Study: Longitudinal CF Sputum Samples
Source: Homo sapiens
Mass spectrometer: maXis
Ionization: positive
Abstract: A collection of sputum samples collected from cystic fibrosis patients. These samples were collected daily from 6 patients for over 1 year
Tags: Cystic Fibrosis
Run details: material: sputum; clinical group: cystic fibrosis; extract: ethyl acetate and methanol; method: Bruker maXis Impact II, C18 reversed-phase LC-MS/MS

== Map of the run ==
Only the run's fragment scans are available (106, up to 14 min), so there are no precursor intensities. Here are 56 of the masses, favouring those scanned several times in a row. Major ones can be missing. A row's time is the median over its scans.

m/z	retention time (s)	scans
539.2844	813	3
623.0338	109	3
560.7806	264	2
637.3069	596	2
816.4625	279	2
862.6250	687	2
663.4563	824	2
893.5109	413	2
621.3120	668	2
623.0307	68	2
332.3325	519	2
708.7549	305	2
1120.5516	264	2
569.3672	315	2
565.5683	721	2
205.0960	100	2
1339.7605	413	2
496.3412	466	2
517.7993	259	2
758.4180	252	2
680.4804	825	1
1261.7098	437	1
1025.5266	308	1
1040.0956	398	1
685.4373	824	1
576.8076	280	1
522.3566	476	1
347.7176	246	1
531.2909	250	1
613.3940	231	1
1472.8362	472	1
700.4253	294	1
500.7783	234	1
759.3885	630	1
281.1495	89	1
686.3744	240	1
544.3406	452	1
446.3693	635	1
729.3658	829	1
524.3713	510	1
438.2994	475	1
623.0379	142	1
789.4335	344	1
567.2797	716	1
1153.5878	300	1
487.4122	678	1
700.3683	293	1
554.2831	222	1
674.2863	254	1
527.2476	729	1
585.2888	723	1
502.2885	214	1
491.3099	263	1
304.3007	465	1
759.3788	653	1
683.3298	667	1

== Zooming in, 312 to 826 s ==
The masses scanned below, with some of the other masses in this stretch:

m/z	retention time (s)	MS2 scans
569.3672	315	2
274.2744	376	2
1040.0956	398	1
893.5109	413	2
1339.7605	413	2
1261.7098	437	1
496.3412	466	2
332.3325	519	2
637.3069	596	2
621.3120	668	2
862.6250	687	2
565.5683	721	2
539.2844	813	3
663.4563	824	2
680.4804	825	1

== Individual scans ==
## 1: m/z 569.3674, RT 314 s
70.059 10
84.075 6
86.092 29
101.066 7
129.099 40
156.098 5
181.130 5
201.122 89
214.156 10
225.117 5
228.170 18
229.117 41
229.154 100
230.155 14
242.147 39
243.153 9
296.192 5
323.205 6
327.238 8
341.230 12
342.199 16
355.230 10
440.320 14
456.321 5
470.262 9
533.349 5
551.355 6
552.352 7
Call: Tentative composition C27H49N6O7+.
Peaks:
  m/z 181.130 C5H17N4O3+
  m/z 201.122 C9H17N2O3+
  m/z 225.117 C6H17N4O5+
  m/z 228.170 C11H22N3O2+
  m/z 229.154 C11H21N2O3+
  m/z 296.192 C10H26N5O5+
  m/z 327.238 C16H31N4O3+
  m/z 551.355 C27H47N6O6+

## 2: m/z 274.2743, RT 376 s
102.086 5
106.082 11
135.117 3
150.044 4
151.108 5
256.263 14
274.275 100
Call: Ion formula C16H36NO2+; adduct and structure open.

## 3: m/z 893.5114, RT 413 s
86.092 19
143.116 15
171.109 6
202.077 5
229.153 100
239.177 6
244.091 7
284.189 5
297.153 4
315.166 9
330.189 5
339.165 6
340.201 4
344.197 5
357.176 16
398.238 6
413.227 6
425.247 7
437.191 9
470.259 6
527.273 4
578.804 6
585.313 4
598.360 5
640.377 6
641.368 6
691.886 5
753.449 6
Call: Tentative composition C46H69N8O10+.
Peaks:
  m/z 340.201 C20H26N3O2+

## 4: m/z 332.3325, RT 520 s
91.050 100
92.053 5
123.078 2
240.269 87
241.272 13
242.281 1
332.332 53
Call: Ion formula C23H42N+; adduct and structure open.

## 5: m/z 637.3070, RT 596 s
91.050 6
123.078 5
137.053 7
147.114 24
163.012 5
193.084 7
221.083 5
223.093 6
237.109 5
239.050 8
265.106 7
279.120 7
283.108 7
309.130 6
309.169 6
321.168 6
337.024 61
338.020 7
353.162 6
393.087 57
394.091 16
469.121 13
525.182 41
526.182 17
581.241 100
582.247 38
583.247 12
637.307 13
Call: Tentative composition C33H51O8P2+.
Structure candidates for C33H50O8P2 [M+H]+, most likely first:
  42% CC(C)(C)c1ccc(OP2(=O)OCC3(CO2)COP(=O)(Oc2ccc(C(C)(C)C)cc2C(C)(C)C)OC3)c(C(C)(C)C)c1
  58% not listed
Peaks:
  m/z 237.109 C13H17O4+
  m/z 265.106 C14H17O5+
  m/z 279.120 C15H19O5+
  m/z 283.108 C14H20O4P+
  m/z 309.169 C17H25O5+
  m/z 321.168 C18H25O5+
  m/z 393.087 C15H23O8P2+
  m/z 525.182 C25H35O8P2+
  m/z 581.241 C29H43O8P2+
  m/z 637.307 precursor

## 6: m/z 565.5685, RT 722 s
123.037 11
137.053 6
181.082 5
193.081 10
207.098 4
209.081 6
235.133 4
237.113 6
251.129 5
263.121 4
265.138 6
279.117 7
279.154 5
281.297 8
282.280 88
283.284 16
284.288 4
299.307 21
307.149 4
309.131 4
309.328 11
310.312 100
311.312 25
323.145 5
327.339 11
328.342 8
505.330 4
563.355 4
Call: [M+H]+ of C36H72N2O2; a weak lead is N-[2-(hexadecanoylamino)ethyl]octadecanamide, CCCCCCCCCCCCCCCCCC(=O)NCCNC(=O)CCCCCCCCCCCCCCC or something close to it. This scan alone may not settle the call.
Peaks:
  m/z 281.297 C18H37N2+
  m/z 282.280 C18H36NO+
  m/z 299.307 C18H39N2O+
  m/z 309.328 C20H41N2+
  m/z 310.312 C20H40NO+
  m/z 327.339 C20H43N2O+

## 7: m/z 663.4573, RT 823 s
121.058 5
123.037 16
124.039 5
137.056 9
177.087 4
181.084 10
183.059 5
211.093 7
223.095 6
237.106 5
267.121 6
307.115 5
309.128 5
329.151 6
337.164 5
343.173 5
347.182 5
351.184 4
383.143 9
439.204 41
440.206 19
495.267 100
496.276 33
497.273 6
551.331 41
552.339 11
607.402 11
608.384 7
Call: [M+H]+ of C42H63O4P; a weak lead is Tris(2,4-di-tert-butylphenyl)phosphate, CC(C)(C)c1ccc(OP(=O)(Oc2ccc(C(C)(C)C)cc2C(C)(C)C)Oc2ccc(C(C)(C)C)cc2C(C)(C)C)c(C(C)(C)C)c1 or something close to it. This scan alone may not settle the call.
Structure candidates for C42H63O4P [M+H]+, most likely first:
  23% Tris(2,4-di-tert-butylphenyl)phosphate, CC(C)(C)c1ccc(OP(=O)(Oc2ccc(C(C)(C)C)cc2C(C)(C)C)Oc2ccc(C(C)(C)C)cc2C(C)(C)C)c(C(C)(C)C)c1
  3% tris(2,5-ditert-butylphenyl) phosphate, CC(C)(C)c1ccc(C(C)(C)C)c(OP(=O)(Oc2cc(C(C)(C)C)ccc2C(C)(C)C)Oc2cc(C(C)(C)C)ccc2C(C)(C)C)c1
  3% tris(2,3-ditert-butylphenyl) phosphate, CC(C)(C)c1cccc(OP(=O)(Oc2cccc(C(C)(C)C)c2C(C)(C)C)Oc2cccc(C(C)(C)C)c2C(C)(C)C)c1C(C)(C)C
  71% not listed
Peaks:
  m/z 309.128 C23H17O+
  m/z 383.143 C22H24O4P+
  m/z 439.204 C26H32O4P+
  m/z 495.267 C30H40O4P+
  m/z 551.331 C34H48O4P+

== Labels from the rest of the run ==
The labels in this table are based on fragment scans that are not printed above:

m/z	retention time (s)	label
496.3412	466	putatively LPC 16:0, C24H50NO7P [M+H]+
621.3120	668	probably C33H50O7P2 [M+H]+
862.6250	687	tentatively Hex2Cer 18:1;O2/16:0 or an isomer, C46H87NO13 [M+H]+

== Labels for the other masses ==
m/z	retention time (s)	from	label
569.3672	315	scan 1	tentatively C27H49N6O7+
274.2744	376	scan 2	probably C16H36NO2+
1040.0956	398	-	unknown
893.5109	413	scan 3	tentatively C46H69N8O10+
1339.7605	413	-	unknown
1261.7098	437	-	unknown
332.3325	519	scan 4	probably C23H42N+
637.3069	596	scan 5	tentatively C33H51O8P2+
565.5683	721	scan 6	tentatively N-[2-(hexadecanoylamino)ethyl]octadecanamide or an isomer, C36H72N2O2 [M+H]+, usually a lab contaminant
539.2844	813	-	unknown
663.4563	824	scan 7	tentatively Tris(2,4-di-tert-butylphenyl)phosphate or an isomer, C42H63O4P [M+H]+, usually a lab contaminant
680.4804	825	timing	probably [M+NH4]+ of the molecule that gives 663.4563 (tentatively Tris(2,4-di-tert-butylphenyl)phosphate or an isomer), usually a lab contaminant

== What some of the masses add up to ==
- At 824 s, 2 masses probably come from one molecule, tentatively Tris(2,4-di-tert-butylphenyl)phosphate or an isomer (C42H63O4P), usually a lab contaminant: 663.4563 [M+H]+ and 680.4804 [M+NH4]+.